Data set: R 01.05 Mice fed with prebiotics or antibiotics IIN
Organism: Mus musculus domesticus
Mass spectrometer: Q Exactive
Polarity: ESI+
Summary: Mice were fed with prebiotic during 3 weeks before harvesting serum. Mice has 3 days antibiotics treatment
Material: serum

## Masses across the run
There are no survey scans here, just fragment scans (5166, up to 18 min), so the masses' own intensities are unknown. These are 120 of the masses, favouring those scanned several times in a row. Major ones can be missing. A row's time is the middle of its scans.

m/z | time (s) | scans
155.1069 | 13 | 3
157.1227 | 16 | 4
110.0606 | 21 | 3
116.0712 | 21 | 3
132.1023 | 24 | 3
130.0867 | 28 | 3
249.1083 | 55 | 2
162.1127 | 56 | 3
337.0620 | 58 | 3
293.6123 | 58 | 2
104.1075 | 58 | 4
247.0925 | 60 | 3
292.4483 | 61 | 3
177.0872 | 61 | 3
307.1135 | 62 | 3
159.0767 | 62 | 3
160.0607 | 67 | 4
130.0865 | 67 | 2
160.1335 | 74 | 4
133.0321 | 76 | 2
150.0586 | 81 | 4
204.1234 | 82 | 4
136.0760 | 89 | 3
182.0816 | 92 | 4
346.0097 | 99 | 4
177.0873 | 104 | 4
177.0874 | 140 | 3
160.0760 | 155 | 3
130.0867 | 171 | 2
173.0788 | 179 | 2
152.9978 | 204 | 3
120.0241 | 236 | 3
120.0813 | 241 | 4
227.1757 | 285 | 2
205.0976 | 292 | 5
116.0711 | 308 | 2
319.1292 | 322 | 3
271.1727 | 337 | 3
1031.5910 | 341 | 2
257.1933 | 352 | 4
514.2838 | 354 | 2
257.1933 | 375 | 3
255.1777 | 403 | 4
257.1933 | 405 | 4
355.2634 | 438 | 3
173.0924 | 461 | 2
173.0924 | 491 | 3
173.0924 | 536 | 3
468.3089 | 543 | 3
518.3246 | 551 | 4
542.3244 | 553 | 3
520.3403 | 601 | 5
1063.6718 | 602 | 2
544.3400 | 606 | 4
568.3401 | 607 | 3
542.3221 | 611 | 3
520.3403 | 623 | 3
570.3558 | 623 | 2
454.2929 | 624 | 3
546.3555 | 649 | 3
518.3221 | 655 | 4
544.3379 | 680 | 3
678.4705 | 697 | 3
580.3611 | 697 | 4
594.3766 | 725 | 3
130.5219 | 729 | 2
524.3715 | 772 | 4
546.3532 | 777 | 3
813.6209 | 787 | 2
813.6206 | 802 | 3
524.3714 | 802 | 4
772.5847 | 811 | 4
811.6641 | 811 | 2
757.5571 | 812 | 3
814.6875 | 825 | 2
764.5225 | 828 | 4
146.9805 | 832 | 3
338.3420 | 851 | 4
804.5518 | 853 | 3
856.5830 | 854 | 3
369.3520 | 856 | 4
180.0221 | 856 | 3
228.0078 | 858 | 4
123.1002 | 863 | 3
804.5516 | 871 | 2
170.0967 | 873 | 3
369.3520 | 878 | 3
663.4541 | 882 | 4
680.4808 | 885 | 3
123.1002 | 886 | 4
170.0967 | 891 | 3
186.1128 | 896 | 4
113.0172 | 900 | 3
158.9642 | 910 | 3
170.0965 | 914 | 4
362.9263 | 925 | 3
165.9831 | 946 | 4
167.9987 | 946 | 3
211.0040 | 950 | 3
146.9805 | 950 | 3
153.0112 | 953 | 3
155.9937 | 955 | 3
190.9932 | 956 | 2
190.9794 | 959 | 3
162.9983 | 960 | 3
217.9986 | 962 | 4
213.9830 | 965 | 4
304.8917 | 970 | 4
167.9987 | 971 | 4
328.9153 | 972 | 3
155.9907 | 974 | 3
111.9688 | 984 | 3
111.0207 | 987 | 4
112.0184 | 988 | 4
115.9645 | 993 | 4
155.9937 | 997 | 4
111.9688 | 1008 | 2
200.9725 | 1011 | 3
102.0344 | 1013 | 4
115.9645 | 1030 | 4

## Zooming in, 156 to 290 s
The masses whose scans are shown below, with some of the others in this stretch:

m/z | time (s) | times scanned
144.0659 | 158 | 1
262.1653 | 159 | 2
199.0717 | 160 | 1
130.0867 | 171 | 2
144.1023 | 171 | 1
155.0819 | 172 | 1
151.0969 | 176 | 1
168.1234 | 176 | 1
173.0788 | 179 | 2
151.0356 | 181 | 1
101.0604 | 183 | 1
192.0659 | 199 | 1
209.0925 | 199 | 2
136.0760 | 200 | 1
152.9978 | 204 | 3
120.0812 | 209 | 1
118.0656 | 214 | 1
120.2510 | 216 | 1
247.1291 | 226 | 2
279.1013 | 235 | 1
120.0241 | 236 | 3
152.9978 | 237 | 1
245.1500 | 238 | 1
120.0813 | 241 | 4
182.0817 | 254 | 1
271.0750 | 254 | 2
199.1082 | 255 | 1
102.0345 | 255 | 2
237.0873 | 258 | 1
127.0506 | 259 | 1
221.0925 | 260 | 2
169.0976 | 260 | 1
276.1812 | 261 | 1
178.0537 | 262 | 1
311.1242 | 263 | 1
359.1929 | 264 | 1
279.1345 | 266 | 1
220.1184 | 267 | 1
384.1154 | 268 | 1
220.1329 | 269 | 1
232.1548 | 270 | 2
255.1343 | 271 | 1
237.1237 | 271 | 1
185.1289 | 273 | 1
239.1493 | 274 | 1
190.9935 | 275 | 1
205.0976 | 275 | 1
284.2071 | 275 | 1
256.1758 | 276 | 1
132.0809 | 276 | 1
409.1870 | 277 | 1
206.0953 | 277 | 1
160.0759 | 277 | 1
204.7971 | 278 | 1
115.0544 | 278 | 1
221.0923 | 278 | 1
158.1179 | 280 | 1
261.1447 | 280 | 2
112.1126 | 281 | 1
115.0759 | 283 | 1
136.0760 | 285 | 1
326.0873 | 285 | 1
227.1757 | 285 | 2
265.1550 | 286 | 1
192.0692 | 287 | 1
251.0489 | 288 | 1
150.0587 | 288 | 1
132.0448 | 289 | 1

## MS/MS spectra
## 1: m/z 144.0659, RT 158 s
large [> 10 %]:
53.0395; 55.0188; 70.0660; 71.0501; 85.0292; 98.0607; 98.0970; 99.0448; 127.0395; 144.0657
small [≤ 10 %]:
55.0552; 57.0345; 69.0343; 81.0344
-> Ion formula C6H10NO3+; adduct and structure open. Estimated probability 1.00.
Assigned peaks: 53.0395: C4H5+ (C2H5NO3 lost); 55.0188: C3H3O+ (C3H7NO2 lost); 55.0552: C4H7+ (C2H3NO3 lost); 57.0345: C3H5O+ (C3H5NO2 lost); 69.0343: C4H5O+ (C2H5NO2 lost); 70.0660: C4H8N+ (C2H2O3 lost); 71.0501: C4H7O+ (C2H3NO2 lost); 81.0344: C5H5O+ (CH5NO2 lost); 85.0292: C4H5O2+ (C2H5NO lost); 98.0607: C5H8NO+ (CH2O2 lost); 99.0448: C5H7O2+ (CH3NO lost); 127.0395: C6H7O3+ (NH3 lost); 144.0657: C6H10NO3+ precursor

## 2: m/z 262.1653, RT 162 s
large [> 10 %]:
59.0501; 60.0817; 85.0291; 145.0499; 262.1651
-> CAR 5:0;O, C12H23NO5, [M+H]+; acylcarnitine by its class-specific fragments.
Assigned peaks: 59.0501: C3H7O+; 60.0817: C3H10N+; 85.0291: C4H5O2+ (C8H19NO3 lost); 145.0499: C6H9O4+ (C6H15NO lost); 262.1651: C12H24NO5+ precursor

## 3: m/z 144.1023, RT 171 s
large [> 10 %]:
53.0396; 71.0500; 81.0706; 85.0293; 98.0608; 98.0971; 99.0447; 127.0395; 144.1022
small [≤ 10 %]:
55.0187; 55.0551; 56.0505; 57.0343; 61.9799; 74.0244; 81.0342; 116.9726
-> Ion formula C7H14NO2+; adduct and structure open. Estimated probability 1.00.
Assigned peaks: 53.0396: C4H5+ (C3H9NO2 lost); 55.0187: C3H3O+ (C4H11NO lost); 55.0551: C4H7+ (C3H7NO2 lost); 56.0505: C3H6N+ (C4H8O2 lost); 57.0343: C3H5O+ (C4H9NO lost); 71.0500: C4H7O+ (C3H7NO lost); 74.0244: C2H4NO2+ (C5H10 lost); 81.0342: C5H5O+; 81.0706: C6H9+ (CH5NO2 lost); 85.0293: C4H5O2+ (C3H9N lost); 98.0608: C5H8NO+ (C2H6O lost); 98.0971: C6H12N+ (CH2O2 lost); 99.0447: C5H7O2+ (C2H7N lost); 144.1022: C7H14NO2+ precursor

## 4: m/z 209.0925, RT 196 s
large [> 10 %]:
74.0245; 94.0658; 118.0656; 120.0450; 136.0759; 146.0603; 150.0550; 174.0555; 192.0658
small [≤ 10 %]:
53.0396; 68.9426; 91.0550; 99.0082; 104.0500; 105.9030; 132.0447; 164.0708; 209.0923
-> Putatively Kynurenine (C10H12N2O3, [M+H]+): c1ccc(N)c(C(=O)CC(N)C(=O)O)c1. Class: Organic oxygen compounds > Organooxygen compounds.
Assigned peaks: 74.0245: C2H4NO2+ (C8H9NO lost); 94.0658: C6H8N+ from *c1ccccc1N; 99.0082: C4H3O3+ (C6H10N2 lost); 104.0500: C7H6N+ (C3H7NO3 lost); 118.0656: C8H8N+ (C2H5NO3 lost); 120.0450: C7H6NO+ from *C(=O)c1ccccc1N; 132.0447: C8H6NO+ (C2H7NO2 lost); 136.0759: C8H10NO+ from *CC(=O)c1ccccc1N; 146.0603: C9H8NO+ (CH5NO2 lost); 150.0550: C8H8NO2+ (C2H5NO lost); 164.0708: C9H10NO2+ (CH3NO lost); 174.0555: C10H8NO2+ (H2O + NH3 lost); 192.0658: C10H10NO3+ (NH3 lost); 209.0923: C10H13N2O3+ precursor

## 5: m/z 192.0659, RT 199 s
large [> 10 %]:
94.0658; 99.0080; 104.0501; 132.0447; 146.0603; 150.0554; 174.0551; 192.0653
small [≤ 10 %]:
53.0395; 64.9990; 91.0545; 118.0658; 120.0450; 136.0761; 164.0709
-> Comes out with scan 4, and the two masses fit one molecule, C10H12N2O3, as [M+H]+ there and [M+H-NH3]+ here. So this ion is probably C10H10NO3+.
Assigned peaks: 94.0658: C6H8N+ (C4H2O3 lost); 99.0080: C4H3O3+ (C6H7N lost); 104.0501: C7H6N+ (C3H4O3 lost); 120.0450: C7H6NO+ (C3H4O2 lost); 132.0447: C8H6NO+ (C2H4O2 lost); 146.0603: C9H8NO+ (CH2O2 lost); 150.0554: C8H8NO2+ (C2H2O lost); 174.0551: C10H8NO2+ (H2O lost); 192.0653: C10H10NO3+ precursor

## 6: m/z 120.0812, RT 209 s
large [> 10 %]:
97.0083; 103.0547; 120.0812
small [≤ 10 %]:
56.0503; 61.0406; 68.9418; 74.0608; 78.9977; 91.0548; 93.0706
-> Ion formula C8H10N+; adduct and structure open. Estimated probability 1.00.
Assigned peaks: 56.0503: C3H6N+ (C5H4 lost); 91.0548: C7H7+ (CH3N lost); 93.0706: C7H9+ (HCN lost); 103.0547: C8H7+ (NH3 lost); 120.0812: C8H10N+ precursor

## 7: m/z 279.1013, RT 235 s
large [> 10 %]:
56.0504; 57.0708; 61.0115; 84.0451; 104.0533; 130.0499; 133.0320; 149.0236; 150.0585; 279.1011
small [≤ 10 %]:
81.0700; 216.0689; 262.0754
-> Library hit: gamma-Glutamylmethionine; C10H18N2O5S; [M+H]+; CSCCC(N=C(O)CCC(N)C(=O)O)C(=O)O. Class: Carboxylic acids and derivatives.
Assigned peaks: 56.0504: C3H6N+; 61.0115: C2H5S+; 84.0451: C4H6NO+ (C6H13NO4S lost); 104.0533: C4H10NS+ (C6H9NO5 lost); 130.0499: C5H8NO3+ (C5H11NO2S lost); 133.0320: C5H9O2S+ from *C(CCSC)C(=O)O; 150.0585: C5H12NO2S+ (C5H7NO3 lost); 262.0754: C10H16NO5S+ (NH3 lost); 279.1011: C10H19N2O5S+ precursor

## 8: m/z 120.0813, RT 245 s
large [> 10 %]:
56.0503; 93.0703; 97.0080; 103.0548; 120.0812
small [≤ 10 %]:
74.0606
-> Ion formula C8H10N+; adduct and structure open. Estimated probability 1.00.
Assigned peaks: 56.0503: C3H6N+ (C5H4 lost); 93.0703: C7H9+ (HCN lost); 103.0548: C8H7+ (NH3 lost); 120.0812: C8H10N+ precursor

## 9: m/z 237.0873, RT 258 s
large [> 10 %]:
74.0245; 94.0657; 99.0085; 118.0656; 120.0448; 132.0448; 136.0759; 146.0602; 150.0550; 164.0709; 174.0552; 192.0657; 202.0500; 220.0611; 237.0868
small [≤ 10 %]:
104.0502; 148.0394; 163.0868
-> Level 2: Formylkynurenine | C11H12N2O4 | [M+H]+ | OC(=O)C(N)CC(=O)c1ccccc1NC=O. Compound class: Organooxygen compounds.
Assigned peaks: 74.0245: C2H4NO2+ (C9H9NO2 lost); 94.0657: C6H8N+ (C5H5NO4 lost); 99.0085: C4H3O3+ (C7H10N2O lost); 104.0502: C7H6N+ (C4H7NO4 lost); 118.0656: C8H8N+ (C3H5NO4 lost); 120.0448: C7H6NO+ from *c1ccccc1NC=O; 132.0448: C8H6NO+ (C3H7NO3 lost); 136.0759: C8H10NO+ (C3H3NO3 lost); 146.0602: C9H8NO+ (C2H5NO3 lost); 148.0394: C8H6NO2+ from *C(=O)c1ccccc1NC=O; 150.0550: C8H8NO2+ from *C(=O)c1ccccc1NC=O; 163.0868: C9H11N2O+ (C2H2O3 lost); 164.0709: C9H10NO2+ from *CC(=O)c1ccccc1NC=O; 174.0552: C10H8NO2+ (CH5NO2 lost); 192.0657: C10H10NO3+ (CH3NO lost); 202.0500: C11H8NO3+ (H2O + NH3 lost); 220.0611: C11H10NO4+ (NH3 lost); 237.0868: C11H13N2O4+ precursor

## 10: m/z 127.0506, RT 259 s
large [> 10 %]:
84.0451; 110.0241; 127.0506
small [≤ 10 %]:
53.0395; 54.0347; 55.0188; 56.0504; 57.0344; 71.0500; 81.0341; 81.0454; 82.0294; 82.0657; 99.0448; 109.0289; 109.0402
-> Neutral formula C5H6N2O2 ([M+H]+); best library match Thymine, SMILES Cc1cnc(O)nc1O. (Organoheterocyclic compounds > Diazines).
Assigned peaks: 54.0347: C3H4N+ (C2H3NO2 lost); 56.0504: C3H6N+ (C2HNO2 lost); 81.0454: C4H5N2+ (CH2O2 lost); 82.0294: C4H4NO+ (CH3NO lost); 84.0451: C4H6NO+ (HNCO lost); 109.0402: C5H5N2O+ (H2O lost); 110.0241: C5H4NO2+ (NH3 lost); 127.0506: C5H7N2O2+ precursor

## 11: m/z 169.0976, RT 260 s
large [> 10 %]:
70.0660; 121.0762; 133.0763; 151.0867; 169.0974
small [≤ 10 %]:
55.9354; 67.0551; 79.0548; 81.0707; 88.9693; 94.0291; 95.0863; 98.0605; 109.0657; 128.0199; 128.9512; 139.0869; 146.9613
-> Ion formula C8H13N2O2+; adduct and structure open. Estimated probability 0.93.
Ranked candidates for C8H12N2O2 [M+H]+: Cyclo(-Ala-Pro), CC1N=C(O)C2CCCN2C1=O, p=0.21; 2-[5-(2-hydroxyethyl)pyrazin-2-yl]ethanol, OCCc1cnc(CCO)cn1, p=0.03; not listed, p=0.76
Assigned peaks: 67.0551: C5H7+ (C3H6N2O2 lost); 70.0660: C4H8N+ (C4H5NO2 lost); 79.0548: C6H7+ (C2H6N2O2 lost); 81.0707: C6H9+ (C2H4N2O2 lost); 94.0291: C5H4NO+ (C3H9NO lost); 95.0863: C7H11+ (CH2N2O2 lost); 98.0605: C5H8NO+ (C3H5NO lost); 109.0657: C7H9O+ (CH4N2O lost); 121.0762: C7H9N2+ (CH4O2 lost); 133.0763: C8H9N2+ (2 H2O lost); 139.0869: C7H11N2O+ (CH2O lost); 151.0867: C8H11N2O+ (H2O lost); 169.0974: C8H13N2O2+ precursor

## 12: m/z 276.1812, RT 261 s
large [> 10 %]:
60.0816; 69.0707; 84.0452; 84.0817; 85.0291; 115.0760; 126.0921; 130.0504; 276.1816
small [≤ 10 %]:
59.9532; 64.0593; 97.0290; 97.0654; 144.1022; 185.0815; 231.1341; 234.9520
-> Level 3: CAR 6:0;O | C13H25NO5 | [M+H]+.
Assigned peaks: 60.0816: C3H10N+; 69.0707: C5H9+; 84.0452: C4H6NO+ (C9H20O4 lost); 84.0817: C5H10N+ (C8H16O5 lost); 85.0291: C4H5O2+ (C9H21NO3 lost); 97.0290: C5H5O2+; 97.0654: C6H9O+ (C7H17NO4 lost); 115.0760: C6H11O2+ (C7H15NO3 lost); 126.0921: C7H12NO+ (C6H14O4 lost); 130.0504: C5H8NO3+ (C8H18O2 lost); 144.1022: C7H14NO2+ (C6H12O3 lost); 276.1816: C13H26NO5+ precursor

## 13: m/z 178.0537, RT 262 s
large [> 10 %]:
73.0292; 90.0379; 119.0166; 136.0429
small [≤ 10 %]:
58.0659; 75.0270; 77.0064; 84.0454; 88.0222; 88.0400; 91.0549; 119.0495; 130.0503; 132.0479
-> Likely formula C6H11NO3S ([M+H]+, ion C6H12NO3S+). Estimated probability 0.99. Likely class: Carboxylic acids and derivatives.
Ranked candidates for C6H11NO3S [M+H]+: N-Acetyl-S-methyl-cysteine, CSCC(NC(C)=O)C(=O)O, p=0.38; not listed, p=0.62
Assigned peaks: 73.0292: C3H5O2+ (C3H7NOS lost); 75.0270: C3H7S+ (C3H5NO3 lost); 90.0379: C3H8NS+ (C3H4O3 lost); 119.0166: C4H7O2S+ (C2H5NO lost); 130.0503: C5H8NO3+ (CH4S lost); 132.0479: C5H10NOS+ (CH2O2 lost); 136.0429: C4H10NO2S+ (C2H2O lost)

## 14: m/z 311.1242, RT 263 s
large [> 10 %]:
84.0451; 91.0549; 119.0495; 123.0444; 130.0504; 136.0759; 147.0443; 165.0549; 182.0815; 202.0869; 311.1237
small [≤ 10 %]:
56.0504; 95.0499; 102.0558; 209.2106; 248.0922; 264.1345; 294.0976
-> Neutral formula C14H18N2O6 ([M+H]+); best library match Glutamyltyrosine, SMILES NC(CCC(=O)NC(Cc1ccc(O)cc1)C(=O)O)C(=O)O. Isomers are not excluded. Compound class: Carboxylic acids and derivatives.
Assigned peaks: 84.0451: C4H6NO+; 91.0549: C7H7+ benzyl/tropylium; 95.0499: C6H7O+ from *c1ccc(O)cc1; 119.0495: C8H7O+ (C6H12N2O5 lost); 123.0444: C7H7O2+ (C7H12N2O4 lost); 130.0504: C5H8NO3+ from *C(=O)CCC(N)C(=O)O; 136.0759: C8H10NO+ tyrosine immonium; 147.0443: C9H7O2+ (C5H12N2O4 lost); 165.0549: C9H9O3+ from *C(Cc1ccc(O)cc1)C(=O)O; 182.0815: C9H12NO3+ from *NC(Cc1ccc(O)cc1)C(=O)O; 202.0869: C12H12NO2+ (C2H7NO4 lost); 248.0922: C13H14NO4+ (CH5NO2 lost); 294.0976: C14H16NO6+ (NH3 lost); 311.1237: C14H19N2O6+ precursor

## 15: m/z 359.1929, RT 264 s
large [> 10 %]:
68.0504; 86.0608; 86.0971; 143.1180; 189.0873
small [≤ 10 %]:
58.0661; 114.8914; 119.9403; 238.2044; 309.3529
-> Likely formula C15H26N4O6 ([M+H]+, ion C15H27N4O6+). Estimated probability 0.99. Likely class: Carboxylic acids and derivatives.
Ranked candidates for C15H26N4O6 [M+H]+: CC(C)CC(NC(=O)CN)C(=O)N1CC(O)CC1C(=O)NCC(=O)O (in silico), p=0.10; CCC(C)C(NC(=O)CN)C(=O)N1CC(O)CC1C(=O)NCC(=O)O (in silico), p=0.04; not listed, p=0.86
Assigned peaks: 68.0504: C4H6N+; 86.0608: C4H8NO+; 86.0971: C5H12N+; 143.1180: C7H15N2O+; 189.0873: C7H13N2O4+ (C8H14N2O2 lost)

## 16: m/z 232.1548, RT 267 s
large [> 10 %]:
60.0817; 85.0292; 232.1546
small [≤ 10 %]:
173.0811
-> [M+H]+ of CAR 4:0, C11H21NO4 (rule-based lipid annotation).
Assigned peaks: 60.0817: C3H10N+ (C8H12O4 lost); 85.0292: C4H5O2+ (C7H17NO2 lost); 173.0811: C8H13O4+ (C3H9N lost); 232.1546: C11H22NO4+ precursor

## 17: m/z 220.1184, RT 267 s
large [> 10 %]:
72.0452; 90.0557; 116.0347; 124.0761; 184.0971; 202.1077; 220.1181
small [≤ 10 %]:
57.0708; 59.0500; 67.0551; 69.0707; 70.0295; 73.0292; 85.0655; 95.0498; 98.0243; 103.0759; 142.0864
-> Neutral formula C9H17NO5 ([M+H]+); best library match pantothenic acid, SMILES CC(C)(CO)C(O)C(=O)NCCC(=O)O. Belongs to Organic oxygen compounds > Organooxygen compounds.
Assigned peaks: 57.0708: C4H9+ (C5H9NO5 lost); 59.0500: C3H7O+ (C6H11NO4 lost); 67.0551: C5H7+ (C4H11NO5 lost); 69.0707: C5H9+ (C4H9NO5 lost); 70.0295: C3H4NO+ (C6H14O4 lost); 72.0452: C3H6NO+ (C6H12O4 lost); 73.0292: C3H5O2+ (C6H13NO3 lost); 85.0655: C5H9O+ (C4H9NO4 lost); 90.0557: C3H8NO2+ (C6H10O3 lost); 95.0498: C6H7O+; 98.0243: C4H4NO2+; 103.0759: C5H11O2+ from *C(O)C(C)(C)CO; 116.0347: C4H6NO3+ from *C(=O)NCCC(=O)O; 124.0761: C7H10NO+; 142.0864: C7H12NO2+ (C2H6O3 lost); 184.0971: C9H14NO3+ (2 H2O lost); 202.1077: C9H16NO4+ (H2O lost); 220.1181: C9H18NO5+ precursor

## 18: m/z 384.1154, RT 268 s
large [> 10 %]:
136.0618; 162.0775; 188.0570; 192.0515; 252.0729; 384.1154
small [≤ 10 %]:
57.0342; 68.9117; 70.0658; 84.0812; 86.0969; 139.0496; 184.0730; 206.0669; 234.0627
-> C14H17N5O8, seen as [M+H]+. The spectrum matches S-N6-succinyladenosine, C1(O)C(O)C(CO)OC1n1cnc2c(NC(CC(=O)O)C(=O)O)ncnc21 (MSI level 2). Class: Purine nucleosides.
Assigned peaks: 57.0342: C3H5O+; 192.0515: C6H10NO6+ (C8H8N4O2 lost); 206.0669: C7H12NO6+ (C7H6N4O2 lost); 252.0729: C8H14NO8+ (C6H4N4 lost); 384.1154: C14H18N5O8+ precursor

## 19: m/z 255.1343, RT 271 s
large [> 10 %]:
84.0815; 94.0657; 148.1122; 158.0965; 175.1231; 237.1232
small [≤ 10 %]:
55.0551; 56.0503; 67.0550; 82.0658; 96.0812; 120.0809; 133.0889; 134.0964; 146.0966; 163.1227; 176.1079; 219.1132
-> Likely pyrraline, NC(CCCCn1c(C=O)ccc1CO)C(=O)O (C12H18N2O4, [M+H]+). Estimated probability 0.70. Likely class: Carboxylic acids and derivatives.
Ranked candidates for C12H18N2O4 [M+H]+: pyrraline, NC(CCCCn1c(C=O)ccc1CO)C(=O)O, p=0.70; NC(CCCCc1cc(CO)[nH]c1C=O)C(=O)O, p=0.04; not listed, p=0.26
Assigned peaks: 56.0503: C3H6N+ (C9H13NO4 lost); 67.0550: C5H7+ (C7H12N2O4 lost); 82.0658: C5H8N+ (C7H11NO4 lost); 84.0815: C5H10N+ (C7H9NO4 lost); 94.0657: C6H8N+ (C6H11NO4 lost); 96.0812: C6H10N+ (C6H9NO4 lost); 120.0809: C8H10N+ (C4H9NO4 lost); 148.1122: C10H14N+ (C2H5NO4 lost); 158.0965: C11H12N+; 175.1231: C11H15N2+ (CH4O4 lost); 176.1079: C11H14NO+ (CH5NO3 lost); 219.1132: C12H15N2O2+ (2 H2O lost)

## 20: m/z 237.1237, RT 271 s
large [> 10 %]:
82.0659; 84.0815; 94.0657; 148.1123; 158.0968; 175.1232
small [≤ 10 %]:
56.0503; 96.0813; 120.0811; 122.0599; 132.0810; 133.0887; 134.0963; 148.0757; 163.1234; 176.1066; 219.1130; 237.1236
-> Appears at about the same time as scan 19, and together they fit one molecule, C12H18N2O4, as [M+H]+ there and [M+H-H2O]+ here. That would make the ion C12H17N2O3+.
Assigned peaks: 56.0503: C3H6N+ (C9H11NO3 lost); 82.0659: C5H8N+ (C7H9NO3 lost); 84.0815: C5H10N+ (C7H7NO3 lost); 94.0657: C6H8N+ (C6H9NO3 lost); 96.0813: C6H10N+ (C6H7NO3 lost); 120.0811: C8H10N+ (C4H7NO3 lost); 148.1123: C10H14N+ (C2H3NO3 lost); 158.0968: C11H12N+ (CH5NO3 lost); 163.1234: C10H15N2+ (C2H2O3 lost); 175.1232: C11H15N2+ (CH2O3 lost); 219.1130: C12H15N2O2+ (H2O lost); 237.1236: C12H17N2O3+ precursor

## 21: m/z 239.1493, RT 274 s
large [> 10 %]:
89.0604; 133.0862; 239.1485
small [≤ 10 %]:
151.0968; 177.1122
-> Ion formula C10H23O6+; adduct and structure open. Estimated probability 1.00. Likely class: Organooxygen compounds.
Assigned peaks: 89.0604: C4H9O2+ (C6H14O4 lost); 133.0862: C6H13O3+ (C4H10O3 lost); 239.1485: C10H23O6+ precursor

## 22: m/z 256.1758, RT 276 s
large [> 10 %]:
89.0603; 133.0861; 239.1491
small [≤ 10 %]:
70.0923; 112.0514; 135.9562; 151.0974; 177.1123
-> pentaethylene glycol, OCCOCCOCCOCCOCCO; C10H22O6, [M+NH4]+. No standard was run. Estimated probability 0.91. Likely class: Organooxygen compounds.
Ranked candidates for C10H22O6 [M+NH4]+: pentaethylene glycol, OCCOCCOCCOCCOCCO, p=0.91; not listed, p=0.09
Assigned peaks: 89.0603: C4H9O2+ from *CCOCCO; 133.0861: C6H13O3+ from *CCOCCOCCO; 151.0974: C6H15O4+ from *OCCOCCOCCO; 177.1123: C8H17O4+ from *CCOCCOCCOCCO

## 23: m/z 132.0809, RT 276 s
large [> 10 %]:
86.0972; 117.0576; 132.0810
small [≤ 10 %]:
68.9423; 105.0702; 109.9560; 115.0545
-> Ion formula C9H10N+; adduct and structure open. Estimated probability 1.00. Likely class: Indoles and derivatives.
Assigned peaks: 105.0702: C8H9+ (HCN lost); 115.0545: C9H7+ (NH3 lost); 117.0576: C8H7N+•; 132.0810: C9H10N+ precursor

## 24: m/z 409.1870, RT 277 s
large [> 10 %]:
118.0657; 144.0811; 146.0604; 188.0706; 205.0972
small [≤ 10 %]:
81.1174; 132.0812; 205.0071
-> Ion formula C22H25N4O4+; adduct and structure open. Estimated probability 0.99. Likely class: Indoles and derivatives.
Assigned peaks: 118.0657: C8H8N+; 132.0812: C9H10N+; 144.0811: C10H10N+; 146.0604: C9H8NO+

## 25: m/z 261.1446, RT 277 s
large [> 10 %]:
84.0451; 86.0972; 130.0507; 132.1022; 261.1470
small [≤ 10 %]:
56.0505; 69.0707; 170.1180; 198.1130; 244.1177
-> gamma-Glutamylleucine, C11H20N2O5, [M+H]+, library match (level 2). SMILES C(C(C)C)C(NC(=O)CCC(N)C(=O)O)C(=O)O Regioisomers cannot be ruled out by MS2. Compound class: Carboxylic acids and derivatives.
Assigned peaks: 56.0505: C3H6N+; 84.0451: C4H6NO+ (C7H15NO4 lost); 86.0972: C5H12N+ (C6H9NO5 lost); 130.0507: C5H8NO3+ (C6H13NO2 lost); 132.1022: C6H14NO2+ (C5H7NO3 lost); 170.1180: C9H16NO2+ (C2H5NO3 lost); 198.1130: C10H16NO3+ (CH5NO2 lost); 261.1470: C11H21N2O5+ precursor

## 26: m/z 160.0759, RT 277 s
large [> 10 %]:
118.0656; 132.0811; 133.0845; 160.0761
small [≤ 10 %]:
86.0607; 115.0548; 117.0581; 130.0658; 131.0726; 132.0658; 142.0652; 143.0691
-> Likely formula C10H9NO ([M+H]+, ion C10H10NO+). Estimated probability 0.95. Likely class: Indoles and derivatives.
Ranked candidates for C10H9NO [M+H]+: Indole-3-acetaldehyde, O=CCc1c[nH]c2ccccc12, p=0.29; not listed, p=0.71
Assigned peaks: 115.0548: C9H7+ (CH3NO lost); 118.0656: C8H8N+ (C2H2O lost); 130.0658: C9H8N+ (CH2O lost); 132.0811: C9H10N+ (CO lost); 160.0761: C10H10NO+ precursor

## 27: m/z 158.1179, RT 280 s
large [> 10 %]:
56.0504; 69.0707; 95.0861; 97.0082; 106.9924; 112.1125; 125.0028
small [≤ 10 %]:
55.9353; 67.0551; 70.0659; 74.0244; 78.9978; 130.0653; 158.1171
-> Ion formula C8H16NO2+; adduct and structure open. Estimated probability 0.99. Likely class: Carboxylic acids and derivatives.
Ranked candidates for C8H15NO2 [M+H]+: 2-aminooct-5-enoic acid, CCC=CCCC(N)C(=O)O, p=0.28; 5-propylpyrrolidine-2-carboxylic acid, CCCC1CCC(C(=O)O)N1, p=0.04; not listed, p=0.68
Assigned peaks: 56.0504: C3H6N+ (C5H10O2 lost); 69.0707: C5H9+ (C3H7NO2 lost); 74.0244: C2H4NO2+ (C6H12 lost); 95.0861: C7H11+ (CH5NO2 lost); 112.1125: C7H14N+ (CH2O2 lost); 158.1171: C8H16NO2+ precursor

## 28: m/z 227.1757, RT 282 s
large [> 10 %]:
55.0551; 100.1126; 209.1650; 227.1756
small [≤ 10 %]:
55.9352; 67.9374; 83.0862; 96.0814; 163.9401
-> Ion formula C12H23N2O2+; adduct and structure open. Estimated probability 1.00.
Assigned peaks: 55.0551: C4H7+ (C8H16N2O2 lost); 83.0862: C6H11+ (C6H12N2O2 lost); 100.1126: C6H14N+ (C6H9NO2 lost); 209.1650: C12H21N2O+ (H2O lost); 227.1756: C12H23N2O2+ precursor

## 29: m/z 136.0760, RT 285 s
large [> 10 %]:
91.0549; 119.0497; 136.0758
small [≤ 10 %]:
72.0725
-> Ion formula C8H10NO+; adduct and structure open. Estimated probability 0.98.
Assigned peaks: 91.0549: C7H7+ (CH3NO lost); 119.0497: C8H7O+ (NH3 lost); 136.0758: C8H10NO+ precursor

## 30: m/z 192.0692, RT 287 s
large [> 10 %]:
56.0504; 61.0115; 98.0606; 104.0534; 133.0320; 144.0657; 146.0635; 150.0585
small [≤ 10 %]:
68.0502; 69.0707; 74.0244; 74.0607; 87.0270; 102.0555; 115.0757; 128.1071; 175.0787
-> C7H13NO3S, seen as [M+H]+. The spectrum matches N-acetyl-dl-methionine, CC(=O)NC(CCSC)C(=O)O (MSI level 2). The isomer CCCC(=O)NC(CS)C(=O)O fits about as well. Belongs to Organic acids and derivatives / Carboxylic acids and derivatives.
Assigned peaks: 56.0504: C3H6N+ (C4H8O3S lost); 61.0115: C2H5S+ (C5H9NO3 lost); 68.0502: C4H6N+ (C3H8O3S lost); 74.0244: C2H4NO2+ (C5H10OS lost); 74.0607: C3H8NO+ (C4H6O2S lost); 87.0270: C4H7S+ (C3H7NO3 lost); 98.0606: C5H8NO+ (C2H6O2S lost); 102.0555: C4H8NO2+ (C3H6OS lost); 104.0534: C4H10NS+ (C3H4O3 lost); 133.0320: C5H9O2S+ (C2H5NO lost); 144.0657: C6H10NO3+ (CH4S lost); 146.0635: C6H12NOS+ (CH2O2 lost); 150.0585: C5H12NO2S+ (C2H2O lost)

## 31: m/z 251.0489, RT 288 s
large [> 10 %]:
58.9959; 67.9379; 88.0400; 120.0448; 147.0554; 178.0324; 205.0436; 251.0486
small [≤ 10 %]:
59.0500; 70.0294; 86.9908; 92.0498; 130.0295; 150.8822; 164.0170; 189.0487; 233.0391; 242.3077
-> Likely formula C11H10N2O3S ([M+H]+, ion C11H11N2O3S+). Estimated probability 0.98.
Ranked candidates for C11H10N2O3S [M+H]+: O=C(O)C1CSC2(N1)C(=O)Nc1ccccc12, p=0.26; O=C(O)C1CSC2Nc3ccccc3C(=O)N21 (in silico), p=0.09; not listed, p=0.65
Assigned peaks: 58.9959: C2H3S+ (C9H8N2O3 lost); 70.0294: C3H4NO+ (C8H7NO2S lost); 86.9908: C3H3OS+ (C8H8N2O2 lost); 88.0400: C3H6NO2+ (C8H5NOS lost); 92.0498: C6H6N+ (C5H5NO3S lost); 120.0448: C7H6NO+ (C4H5NO2S lost); 147.0554: C8H7N2O+ (C3H4O2S lost); 164.0170: C8H6NOS+ (C3H5NO2 lost); 178.0324: C9H8NOS+ (C2H3NO2 lost); 189.0487: C10H9N2S+ (CH2O3 lost); 205.0436: C10H9N2OS+ (CH2O2 lost); 233.0391: C11H9N2O2S+ (H2O lost); 251.0486: C11H11N2O3S+ precursor

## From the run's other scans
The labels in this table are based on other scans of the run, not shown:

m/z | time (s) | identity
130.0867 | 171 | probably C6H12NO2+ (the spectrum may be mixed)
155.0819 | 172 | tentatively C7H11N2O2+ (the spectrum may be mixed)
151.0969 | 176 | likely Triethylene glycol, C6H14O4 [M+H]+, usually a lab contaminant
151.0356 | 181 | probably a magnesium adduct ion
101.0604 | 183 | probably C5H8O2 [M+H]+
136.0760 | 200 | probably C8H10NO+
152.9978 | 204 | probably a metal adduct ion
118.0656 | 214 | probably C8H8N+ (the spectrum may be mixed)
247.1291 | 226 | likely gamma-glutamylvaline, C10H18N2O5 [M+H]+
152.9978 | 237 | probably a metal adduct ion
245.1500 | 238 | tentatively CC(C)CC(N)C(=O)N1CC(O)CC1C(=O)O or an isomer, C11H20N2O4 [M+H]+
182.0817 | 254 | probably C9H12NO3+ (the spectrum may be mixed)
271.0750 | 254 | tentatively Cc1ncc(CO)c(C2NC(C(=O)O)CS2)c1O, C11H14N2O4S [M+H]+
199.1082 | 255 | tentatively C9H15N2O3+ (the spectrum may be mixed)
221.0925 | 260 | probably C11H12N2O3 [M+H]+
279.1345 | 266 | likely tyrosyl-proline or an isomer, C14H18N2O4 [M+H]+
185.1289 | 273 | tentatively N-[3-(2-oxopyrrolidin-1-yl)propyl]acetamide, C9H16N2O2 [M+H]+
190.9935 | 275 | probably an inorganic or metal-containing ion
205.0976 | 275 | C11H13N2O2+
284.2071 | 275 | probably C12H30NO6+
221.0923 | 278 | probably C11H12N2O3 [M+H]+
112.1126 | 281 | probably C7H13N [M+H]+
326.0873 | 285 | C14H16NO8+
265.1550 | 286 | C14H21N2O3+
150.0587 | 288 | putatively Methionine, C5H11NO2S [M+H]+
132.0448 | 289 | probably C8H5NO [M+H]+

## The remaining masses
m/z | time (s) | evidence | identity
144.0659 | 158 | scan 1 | C6H10NO3+
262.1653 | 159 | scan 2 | CAR 5:0;O, C12H23NO5 [M+H]+
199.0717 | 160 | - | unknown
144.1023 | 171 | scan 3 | C7H14NO2+
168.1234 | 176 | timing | probably [M+NH4]+ of the molecule that gives 151.0969 (likely Triethylene glycol), usually a lab contaminant
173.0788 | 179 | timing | probably [M+Na]+ of the molecule that gives 151.0969 (likely Triethylene glycol), usually a lab contaminant
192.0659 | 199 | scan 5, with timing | probably [M+H-NH3]+ of the molecule that gives 209.0925 (putatively Kynurenine)
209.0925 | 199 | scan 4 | putatively Kynurenine, C10H12N2O3 [M+H]+
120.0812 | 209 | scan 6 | C8H10N+
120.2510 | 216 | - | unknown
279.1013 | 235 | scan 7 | putatively gamma-Glutamylmethionine, C10H18N2O5S [M+H]+
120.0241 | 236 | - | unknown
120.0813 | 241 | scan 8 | C8H10N+
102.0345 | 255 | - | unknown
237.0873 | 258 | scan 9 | putatively Formylkynurenine, C11H12N2O4 [M+H]+
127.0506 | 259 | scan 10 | putatively Thymine, C5H6N2O2 [M+H]+
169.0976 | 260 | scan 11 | C8H13N2O2+
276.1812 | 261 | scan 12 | CAR 6:0;O, C13H25NO5 [M+H]+
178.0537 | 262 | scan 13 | probably C6H11NO3S [M+H]+
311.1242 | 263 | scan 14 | putatively Glutamyltyrosine, C14H18N2O6 [M+H]+
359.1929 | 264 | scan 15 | probably C15H26N4O6 [M+H]+
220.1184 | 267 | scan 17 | putatively pantothenic acid, C9H17NO5 [M+H]+
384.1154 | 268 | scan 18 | putatively S-N6-succinyladenosine, C14H17N5O8 [M+H]+
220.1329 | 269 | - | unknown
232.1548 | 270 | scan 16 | CAR 4:0, C11H21NO4 [M+H]+
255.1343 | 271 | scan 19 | likely pyrraline, C12H18N2O4 [M+H]+
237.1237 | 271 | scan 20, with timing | probably [M+H-H2O]+ of the molecule that gives 255.1343 (likely pyrraline)
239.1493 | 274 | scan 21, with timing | probably [M+H]+ of the molecule that gives 256.1758 (pentaethylene glycol), usually a lab contaminant
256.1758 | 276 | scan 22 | pentaethylene glycol, C10H22O6 [M+NH4]+, usually a lab contaminant
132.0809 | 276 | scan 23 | C9H10N+
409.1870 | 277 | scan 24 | C22H25N4O4+
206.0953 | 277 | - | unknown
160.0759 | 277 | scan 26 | probably C10H9NO [M+H]+
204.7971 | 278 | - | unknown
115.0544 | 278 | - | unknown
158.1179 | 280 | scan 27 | C8H16NO2+
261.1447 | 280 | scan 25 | putatively gamma-Glutamylleucine or an isomer, C11H20N2O5 [M+H]+
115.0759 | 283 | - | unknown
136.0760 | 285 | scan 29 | C8H10NO+
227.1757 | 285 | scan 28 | C12H23N2O2+
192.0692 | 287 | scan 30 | putatively N-acetyl-dl-methionine or an isomer, C7H13NO3S [M+H]+
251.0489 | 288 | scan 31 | probably C11H10N2O3S [M+H]+

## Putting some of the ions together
- At 176 s, 3 masses probably come from one molecule, likely Triethylene glycol (C6H14O4), usually a lab contaminant: 151.0969 [M+H]+, 173.0788 [M+Na]+ and 168.1234 [M+NH4]+.
- At 199 s, 2 masses probably come from one molecule, putatively Kynurenine (C10H12N2O3): 209.0925 [M+H]+ and 192.0659 [M+H-NH3]+.
- At 271 s, 2 masses probably come from one molecule, likely pyrraline (C12H18N2O4): 255.1343 [M+H]+ and 237.1237 [M+H-H2O]+.
- At 276 s, 2 masses probably come from one molecule, pentaethylene glycol (C10H22O6), usually a lab contaminant: 256.1758 [M+NH4]+ and 239.1493 [M+H]+.